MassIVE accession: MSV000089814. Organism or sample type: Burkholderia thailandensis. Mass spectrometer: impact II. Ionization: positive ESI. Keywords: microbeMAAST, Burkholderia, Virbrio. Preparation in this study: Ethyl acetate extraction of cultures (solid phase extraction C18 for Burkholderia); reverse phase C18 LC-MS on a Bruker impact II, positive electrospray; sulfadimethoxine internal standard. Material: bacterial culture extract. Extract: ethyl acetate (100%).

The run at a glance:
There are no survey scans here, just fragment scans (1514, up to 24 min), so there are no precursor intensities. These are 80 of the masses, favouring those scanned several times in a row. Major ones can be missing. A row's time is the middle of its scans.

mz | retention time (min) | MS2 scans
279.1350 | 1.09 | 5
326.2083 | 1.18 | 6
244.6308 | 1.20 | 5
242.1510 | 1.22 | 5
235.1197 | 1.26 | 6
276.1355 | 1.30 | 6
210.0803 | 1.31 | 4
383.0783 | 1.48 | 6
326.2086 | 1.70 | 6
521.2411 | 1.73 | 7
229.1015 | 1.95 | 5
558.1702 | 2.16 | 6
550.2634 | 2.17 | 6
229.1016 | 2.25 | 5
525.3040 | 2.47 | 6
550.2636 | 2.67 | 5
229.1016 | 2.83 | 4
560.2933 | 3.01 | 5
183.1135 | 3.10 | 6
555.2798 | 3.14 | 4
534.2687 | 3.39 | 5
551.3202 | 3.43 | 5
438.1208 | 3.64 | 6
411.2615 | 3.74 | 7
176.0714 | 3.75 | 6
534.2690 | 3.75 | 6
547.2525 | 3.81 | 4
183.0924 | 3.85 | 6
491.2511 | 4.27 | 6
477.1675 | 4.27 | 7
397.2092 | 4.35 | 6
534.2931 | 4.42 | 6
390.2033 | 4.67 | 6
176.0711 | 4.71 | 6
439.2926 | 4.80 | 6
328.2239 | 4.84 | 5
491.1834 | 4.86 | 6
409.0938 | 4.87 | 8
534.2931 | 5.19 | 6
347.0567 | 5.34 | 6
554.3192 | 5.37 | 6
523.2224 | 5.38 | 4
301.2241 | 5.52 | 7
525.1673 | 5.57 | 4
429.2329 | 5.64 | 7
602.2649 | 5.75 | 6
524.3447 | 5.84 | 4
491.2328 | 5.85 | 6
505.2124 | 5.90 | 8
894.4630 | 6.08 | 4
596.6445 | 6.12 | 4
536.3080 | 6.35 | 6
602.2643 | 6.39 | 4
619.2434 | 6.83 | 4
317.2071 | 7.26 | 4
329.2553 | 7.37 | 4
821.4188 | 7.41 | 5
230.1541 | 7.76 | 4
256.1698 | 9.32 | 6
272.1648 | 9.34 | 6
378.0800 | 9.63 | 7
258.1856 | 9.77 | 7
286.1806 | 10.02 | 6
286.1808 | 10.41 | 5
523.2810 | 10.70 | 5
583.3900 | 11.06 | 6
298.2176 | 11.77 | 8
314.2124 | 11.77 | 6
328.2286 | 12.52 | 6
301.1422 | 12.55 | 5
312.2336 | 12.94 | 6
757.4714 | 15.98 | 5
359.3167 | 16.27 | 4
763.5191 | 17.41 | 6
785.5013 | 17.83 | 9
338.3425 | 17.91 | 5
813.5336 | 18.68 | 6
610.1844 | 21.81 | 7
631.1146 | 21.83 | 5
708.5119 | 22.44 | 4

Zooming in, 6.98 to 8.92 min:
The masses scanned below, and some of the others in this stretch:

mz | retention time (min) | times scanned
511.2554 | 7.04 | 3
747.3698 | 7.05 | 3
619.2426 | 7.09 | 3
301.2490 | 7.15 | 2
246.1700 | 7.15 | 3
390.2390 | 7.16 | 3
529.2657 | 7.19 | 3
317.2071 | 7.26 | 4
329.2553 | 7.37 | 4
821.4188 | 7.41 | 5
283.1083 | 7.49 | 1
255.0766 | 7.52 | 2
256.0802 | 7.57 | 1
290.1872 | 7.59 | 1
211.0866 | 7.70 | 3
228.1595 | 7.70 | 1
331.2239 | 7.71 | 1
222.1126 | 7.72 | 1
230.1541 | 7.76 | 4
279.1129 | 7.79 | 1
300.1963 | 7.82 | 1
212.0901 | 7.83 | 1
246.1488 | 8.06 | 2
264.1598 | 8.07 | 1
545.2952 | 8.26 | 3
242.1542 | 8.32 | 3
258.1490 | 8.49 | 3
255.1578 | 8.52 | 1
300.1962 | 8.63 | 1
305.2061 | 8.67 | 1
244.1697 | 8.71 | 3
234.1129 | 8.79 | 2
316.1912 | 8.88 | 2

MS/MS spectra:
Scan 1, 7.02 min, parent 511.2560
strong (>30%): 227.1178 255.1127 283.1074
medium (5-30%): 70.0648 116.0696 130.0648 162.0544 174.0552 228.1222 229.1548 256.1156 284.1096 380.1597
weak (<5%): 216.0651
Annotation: C27H35N4O6+; most likely C27H34N4O6 as [M+H]+. No structure assigned.
Peak formulas, by exact mass:
70.0648 C4H8N+
130.0648 C9H8N+
162.0544 C9H8NO2+
174.0552 C10H8NO2+
216.0651 C12H10NO3+
227.1178 C14H15N2O+
229.1548 C11H21N2O3+
255.1127 C15H15N2O2+
283.1074 C16H15N2O3+
380.1597 C21H22N3O4+

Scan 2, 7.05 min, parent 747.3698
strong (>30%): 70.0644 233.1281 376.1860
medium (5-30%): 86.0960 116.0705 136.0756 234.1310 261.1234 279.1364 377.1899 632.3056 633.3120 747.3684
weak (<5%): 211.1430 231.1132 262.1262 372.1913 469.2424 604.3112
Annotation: C39H51N6O9+; most likely C39H50N6O9 as [M+H]+. No structure assigned. Likely class: Polypeptides.
Possible structures for C39H50N6O9 [M+H]+ (probability):
CC(C)CC(NC(=O)C(Cc1ccccc1)NC(=O)C1CCC(=O)N1)C(=O)N1CCCC1C(=O)NC(Cc1ccc(O)cc1)C(=O)N1CCCC1C(=O)O (in silico): 0.16
none of these: 0.84
Peak formulas, by exact mass:
70.0644 C4H8N+
86.0960 C5H12N+
116.0705 C5H10NO2+
136.0756 C8H10NO+
231.1132 C13H15N2O2+
233.1281 C13H17N2O2+
261.1234 C14H17N2O3+
376.1860 C19H26N3O5+
604.3112 C33H42N5O6+
632.3056 C34H42N5O7+
633.3120 C38H41N4O5+
747.3684 precursor

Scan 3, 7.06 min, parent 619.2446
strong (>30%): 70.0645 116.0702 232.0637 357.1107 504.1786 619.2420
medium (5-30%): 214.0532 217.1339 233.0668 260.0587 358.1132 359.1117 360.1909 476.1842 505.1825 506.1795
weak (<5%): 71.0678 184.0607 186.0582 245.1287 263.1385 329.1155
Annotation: C29H39N4O9S+; most likely C29H38N4O9S as [M+H]+. No structure assigned. Likely class: Carboxylic acids and derivatives.
Peak formulas, by exact mass:
70.0645 C4H8N+
116.0702 C5H10NO2+
186.0582 C8H12NO2S+
214.0532 C9H12NO3S+
217.1339 C13H17N2O+
232.0637 C9H14NO4S+
245.1287 C14H17N2O2+
260.0587 C10H14NO5S+
360.1909 C19H26N3O4+
506.1795 C28H28NO8+
619.2420 precursor

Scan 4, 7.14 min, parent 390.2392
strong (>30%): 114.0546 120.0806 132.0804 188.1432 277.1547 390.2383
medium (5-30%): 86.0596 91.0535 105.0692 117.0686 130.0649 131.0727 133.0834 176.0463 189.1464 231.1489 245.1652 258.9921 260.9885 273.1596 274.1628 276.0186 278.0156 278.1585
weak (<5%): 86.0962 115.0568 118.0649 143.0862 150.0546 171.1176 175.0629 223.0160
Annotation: Tentative composition C21H32N3O4+. This scan alone may not settle the call.
Peak formulas, by exact mass:
86.0596 C4H8NO+
91.0535 C7H7+
105.0692 C8H9+
114.0546 C5H8NO2+
120.0806 C8H10N+
130.0649 C9H8N+
132.0804 C9H10N+
176.0463 C8H6N3O2+
188.1432 C13H18N+
231.1489 C14H19N2O+
245.1652 C15H21N2O+
273.1596 C16H21N2O2+
277.1547 C15H21N2O3+
390.2383 precursor

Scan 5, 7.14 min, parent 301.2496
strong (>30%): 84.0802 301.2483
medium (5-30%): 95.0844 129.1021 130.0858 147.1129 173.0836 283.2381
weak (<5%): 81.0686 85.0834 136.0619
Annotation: Tentatively Lys-C10:0, CCCCCCCCCC(=O)NC(CCCCN)C(=O)O (C16H32N2O3, [M+H]+). Likely class: Carboxylic acids and derivatives.
Possible structures for C16H32N2O3 [M+H]+ (probability):
Lys-C10:0, CCCCCCCCCC(=O)NC(CCCCN)C(=O)O: 0.65
none of these: 0.35
Peak formulas, by exact mass:
84.0802 C5H10N+
129.1021 C6H13N2O+
130.0858 C6H12NO2+
147.1129 C6H15N2O2+
283.2381 C16H31N2O2+
301.2483 precursor

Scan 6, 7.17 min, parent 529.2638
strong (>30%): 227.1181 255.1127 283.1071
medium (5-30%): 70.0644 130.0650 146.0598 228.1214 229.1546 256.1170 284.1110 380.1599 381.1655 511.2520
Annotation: Tentative composition C27H37N4O7+. This ion alone may not settle the call.
Peak formulas, by exact mass:
70.0644 C4H8N+
130.0650 C9H8N+
146.0598 C9H8NO+
227.1181 C14H15N2O+
229.1546 C11H21N2O3+
255.1127 C15H15N2O2+
283.1071 C16H15N2O3+
380.1599 C21H22N3O4+
511.2520 C27H35N4O6+

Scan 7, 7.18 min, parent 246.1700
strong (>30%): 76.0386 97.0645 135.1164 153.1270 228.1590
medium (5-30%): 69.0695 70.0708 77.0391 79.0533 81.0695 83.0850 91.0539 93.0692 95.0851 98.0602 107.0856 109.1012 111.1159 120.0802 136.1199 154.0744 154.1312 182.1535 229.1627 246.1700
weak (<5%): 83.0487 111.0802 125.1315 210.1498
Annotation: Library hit: 3-hydroxydecanoyl glycine; C12H23NO4; [M+H]+; CCCCCCCC(O)CC(=O)NCC(=O)O.
Peak formulas, by exact mass:
69.0695 C5H9+
76.0386 C2H6NO2+
79.0533 C6H7+
81.0695 C6H9+
83.0487 C5H7O+
83.0850 C6H11+
93.0692 C7H9+
95.0851 C7H11+
97.0645 C6H9O+
98.0602 C5H8NO+
107.0856 C8H11+
109.1012 C8H13+
111.0802 C7H11O+
111.1159 C8H15+
125.1315 C9H17+
135.1164 C10H15+
153.1270 C10H17O+
182.1535 C11H20NO+
210.1498 C12H20NO2+
228.1590 C12H22NO3+
246.1700 precursor

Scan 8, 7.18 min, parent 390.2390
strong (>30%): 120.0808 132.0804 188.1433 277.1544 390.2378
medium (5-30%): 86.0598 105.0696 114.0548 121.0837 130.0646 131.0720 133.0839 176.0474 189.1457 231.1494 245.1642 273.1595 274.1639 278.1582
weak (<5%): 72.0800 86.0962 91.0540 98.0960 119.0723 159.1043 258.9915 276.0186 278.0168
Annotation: Tentative composition C21H32N3O4+.
Peak formulas, by exact mass:
86.0598 C4H8NO+
86.0962 C5H12N+
91.0540 C7H7+
105.0696 C8H9+
114.0548 C5H8NO2+
120.0808 C8H10N+
130.0646 C9H8N+
132.0804 C9H10N+
188.1433 C13H18N+
231.1494 C14H19N2O+
245.1642 C15H21N2O+
273.1595 C16H21N2O2+
277.1544 C15H21N2O3+
390.2378 precursor

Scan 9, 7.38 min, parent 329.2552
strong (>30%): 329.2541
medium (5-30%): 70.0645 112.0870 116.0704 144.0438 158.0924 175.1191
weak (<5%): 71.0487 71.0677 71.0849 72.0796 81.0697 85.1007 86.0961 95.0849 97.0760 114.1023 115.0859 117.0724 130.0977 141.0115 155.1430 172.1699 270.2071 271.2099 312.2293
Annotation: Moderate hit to C10:0 N-Acyl Arginine, CCCCCCCCCC(=O)NC(CCCN=C(N)N)C(=O)O; C16H32N4O3 as [M+H]+. The formula is firmer than the structure.
Peak formulas, by exact mass:
70.0645 C4H8N+
71.0487 C4H7O+
71.0849 C5H11+
81.0697 C6H9+
85.1007 C6H13+
95.0849 C7H11+
97.0760 C5H9N2+
112.0870 C5H10N3+
114.1023 C5H12N3+
115.0859 C5H11N2O+
116.0704 C5H10NO2+
130.0977 C5H12N3O+
155.1430 C10H19O+
158.0924 C6H12N3O2+
172.1699 C10H22NO+
175.1191 C6H15N4O2+
270.2071 C15H28NO3+
312.2293 C16H30N3O3+
329.2541 precursor

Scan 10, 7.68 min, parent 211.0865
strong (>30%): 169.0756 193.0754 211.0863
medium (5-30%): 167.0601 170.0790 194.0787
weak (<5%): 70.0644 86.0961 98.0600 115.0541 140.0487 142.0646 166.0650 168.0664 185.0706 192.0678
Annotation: [M+H]+ of 1-acetyl beta carboline (C13H10N2O); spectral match. c12[nH]c3ccccc3c1ccnc2C(C)=O. Compound class: Harmala alkaloids.
Peak formulas, by exact mass:
166.0650 C12H8N+
167.0601 C11H7N2+
169.0756 C11H9N2+
185.0706 C11H9N2O+
193.0754 C13H9N2+
211.0863 precursor

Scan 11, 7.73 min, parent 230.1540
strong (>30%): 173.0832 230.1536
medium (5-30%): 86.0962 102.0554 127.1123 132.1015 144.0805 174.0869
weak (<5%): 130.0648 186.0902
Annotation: Tentatively 3-Methyl-2-pentyl-1H-quinolin-4-one, CCCCCc1[nH]c2ccccc2c(=O)c1C (C15H19NO, [M+H]+). Likely class: Quinolines and derivatives.
Possible structures for C15H19NO [M+H]+ (probability):
3-Methyl-2-pentyl-1H-quinolin-4-one, CCCCCc1[nH]c2ccccc2c(=O)c1C: 0.62
1-Methyl-2-pentyl-4(1H)-quinolinone, CCCCCc1cc(=O)c2ccccc2n1C: 0.04
2-methyl-3-pentyl-1H-quinolin-4-one, CCCCCc1c(C)[nH]c2ccccc2c1=O: 0.04
none of these: 0.30
Peak formulas, by exact mass:
86.0962 C5H12N+
127.1123 C8H15O+
130.0648 C9H8N+
144.0805 C10H10N+
173.0832 C11H11NO+•
186.0902 C12H12NO+
230.1536 precursor

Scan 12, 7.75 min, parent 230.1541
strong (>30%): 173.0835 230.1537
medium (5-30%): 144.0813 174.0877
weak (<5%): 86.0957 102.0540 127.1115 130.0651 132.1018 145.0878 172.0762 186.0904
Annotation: Tentatively 3-Methyl-2-pentyl-1H-quinolin-4-one, CCCCCc1[nH]c2ccccc2c(=O)c1C (C15H19NO, [M+H]+). Likely class: Quinolines and derivatives.
Possible structures for C15H19NO [M+H]+ (probability):
3-Methyl-2-pentyl-1H-quinolin-4-one, CCCCCc1[nH]c2ccccc2c(=O)c1C: 0.62
1-Methyl-2-pentyl-4(1H)-quinolinone, CCCCCc1cc(=O)c2ccccc2n1C: 0.04
2-methyl-3-pentyl-1H-quinolin-4-one, CCCCCc1c(C)[nH]c2ccccc2c1=O: 0.04
none of these: 0.30
Peak formulas, by exact mass:
86.0957 C5H12N+
127.1115 C8H15O+
130.0651 C9H8N+
144.0813 C10H10N+
173.0835 C11H11NO+•
186.0904 C12H12NO+
230.1537 precursor

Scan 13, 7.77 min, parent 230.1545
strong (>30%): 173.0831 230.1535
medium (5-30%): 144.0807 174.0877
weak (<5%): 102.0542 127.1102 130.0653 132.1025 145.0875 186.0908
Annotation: Tentatively 3-Methyl-2-pentyl-1H-quinolin-4-one, CCCCCc1[nH]c2ccccc2c(=O)c1C (C15H19NO, [M+H]+). Likely class: Quinolines and derivatives.
Possible structures for C15H19NO [M+H]+ (probability):
3-Methyl-2-pentyl-1H-quinolin-4-one, CCCCCc1[nH]c2ccccc2c(=O)c1C: 0.62
1-Methyl-2-pentyl-4(1H)-quinolinone, CCCCCc1cc(=O)c2ccccc2n1C: 0.04
2-methyl-3-pentyl-1H-quinolin-4-one, CCCCCc1c(C)[nH]c2ccccc2c1=O: 0.04
none of these: 0.30
Peak formulas, by exact mass:
130.0653 C9H8N+
144.0807 C10H10N+
173.0831 C11H11NO+•
186.0908 C12H12NO+
230.1535 precursor

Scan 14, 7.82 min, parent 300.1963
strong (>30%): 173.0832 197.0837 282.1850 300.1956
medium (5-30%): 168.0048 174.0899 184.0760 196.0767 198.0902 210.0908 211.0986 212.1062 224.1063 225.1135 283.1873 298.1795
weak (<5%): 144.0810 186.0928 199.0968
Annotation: C19H26NO2+; most likely C19H25NO2 as [M+H]+. No structure assigned. Likely class: Quinolines and derivatives.
Peak formulas, by exact mass:
144.0810 C10H10N+
173.0832 C11H11NO+•
184.0760 C12H10NO+
186.0928 C12H12NO+
197.0837 C13H11NO+•
198.0902 C13H12NO+
211.0986 C14H13NO+•
212.1062 C14H14NO+
282.1850 C19H24NO+
300.1956 precursor

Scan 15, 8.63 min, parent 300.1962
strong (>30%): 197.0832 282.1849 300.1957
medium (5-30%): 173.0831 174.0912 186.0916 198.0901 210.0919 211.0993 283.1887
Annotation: C19H26NO2+; most likely C19H25NO2 as [M+H]+. No structure assigned. Likely class: Quinolines and derivatives.
Possible structures for C19H25NO2 [M+H]+ (probability):
2-[(E)-1-hydroxynon-2-enyl]-3-methyl-1H-quinolin-4-one, CCCCCCC=CC(O)c1[nH]c2ccccc2c(=O)c1C: 0.33
none of these: 0.67
Peak formulas, by exact mass:
173.0831 C11H11NO+•
174.0912 C11H12NO+
186.0916 C12H12NO+
197.0832 C13H11NO+•
198.0901 C13H12NO+
211.0993 C14H13NO+•
282.1849 C19H24NO+
300.1957 precursor

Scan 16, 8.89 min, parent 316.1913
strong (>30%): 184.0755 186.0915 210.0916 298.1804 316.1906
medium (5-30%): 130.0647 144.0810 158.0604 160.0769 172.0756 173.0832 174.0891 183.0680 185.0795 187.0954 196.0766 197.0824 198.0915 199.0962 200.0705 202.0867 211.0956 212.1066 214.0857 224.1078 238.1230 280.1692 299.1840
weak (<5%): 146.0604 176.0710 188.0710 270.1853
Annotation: Formula only (level 4): C19H25NO3, [M+H]+.
Peak formulas, by exact mass:
130.0647 C9H8N+
144.0810 C10H10N+
146.0604 C9H8NO+
158.0604 C10H8NO+
160.0769 C10H10NO+
172.0756 C11H10NO+
173.0832 C11H11NO+•
176.0710 C10H10NO2+
183.0680 C12H9NO+•
184.0755 C12H10NO+
186.0915 C12H12NO+
188.0710 C11H10NO2+
197.0824 C13H11NO+•
198.0915 C13H12NO+
200.0705 C12H10NO2+
202.0867 C12H12NO2+
212.1066 C14H14NO+
214.0857 C13H12NO2+
238.1230 C16H16NO+
270.1853 C18H24NO+
280.1692 C19H22NO+
298.1804 C19H24NO2+
316.1906 precursor

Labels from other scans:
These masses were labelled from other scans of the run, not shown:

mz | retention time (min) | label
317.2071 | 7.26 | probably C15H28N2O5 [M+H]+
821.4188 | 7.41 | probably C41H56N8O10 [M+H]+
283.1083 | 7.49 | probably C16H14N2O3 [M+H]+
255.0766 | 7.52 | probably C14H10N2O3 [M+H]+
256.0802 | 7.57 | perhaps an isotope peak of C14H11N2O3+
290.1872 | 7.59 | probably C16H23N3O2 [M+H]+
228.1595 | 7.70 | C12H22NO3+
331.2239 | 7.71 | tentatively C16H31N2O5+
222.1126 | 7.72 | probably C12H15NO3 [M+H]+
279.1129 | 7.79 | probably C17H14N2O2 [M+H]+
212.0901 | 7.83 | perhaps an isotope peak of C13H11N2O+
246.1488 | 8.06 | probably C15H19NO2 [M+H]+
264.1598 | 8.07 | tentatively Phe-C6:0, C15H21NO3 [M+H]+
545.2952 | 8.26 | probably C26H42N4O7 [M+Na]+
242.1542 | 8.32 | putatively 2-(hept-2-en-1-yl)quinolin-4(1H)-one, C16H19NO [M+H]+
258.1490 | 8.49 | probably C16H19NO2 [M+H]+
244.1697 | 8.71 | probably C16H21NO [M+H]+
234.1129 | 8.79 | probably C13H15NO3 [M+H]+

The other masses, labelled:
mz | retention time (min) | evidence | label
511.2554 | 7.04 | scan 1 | probably C27H34N4O6 [M+H]+
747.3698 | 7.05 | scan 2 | probably C39H50N6O9 [M+H]+
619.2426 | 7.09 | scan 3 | probably C29H38N4O9S [M+H]+
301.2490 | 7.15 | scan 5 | tentatively Lys-C10:0, C16H32N2O3 [M+H]+
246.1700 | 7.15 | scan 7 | putatively 3-hydroxydecanoyl glycine, C12H23NO4 [M+H]+
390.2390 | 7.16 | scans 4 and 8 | tentatively C21H32N3O4+
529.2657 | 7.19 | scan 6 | tentatively C27H37N4O7+
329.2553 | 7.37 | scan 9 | tentatively C10:0 N-Acyl Arginine or an isomer, C16H32N4O3 [M+H]+
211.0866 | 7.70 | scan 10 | putatively 1-acetyl beta carboline, C13H10N2O [M+H]+
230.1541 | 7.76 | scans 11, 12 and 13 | tentatively 3-Methyl-2-pentyl-1H-quinolin-4-one, C15H19NO [M+H]+
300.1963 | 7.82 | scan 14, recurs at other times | probably C19H25NO2 [M+H]+ (perhaps background, or a peak's tail)
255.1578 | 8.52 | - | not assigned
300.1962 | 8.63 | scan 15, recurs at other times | probably C19H25NO2 [M+H]+ (perhaps background, or a peak's tail)
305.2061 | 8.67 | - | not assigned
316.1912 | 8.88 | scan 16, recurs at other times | probably C19H25NO3 [M+H]+ (perhaps background, or a peak's tail)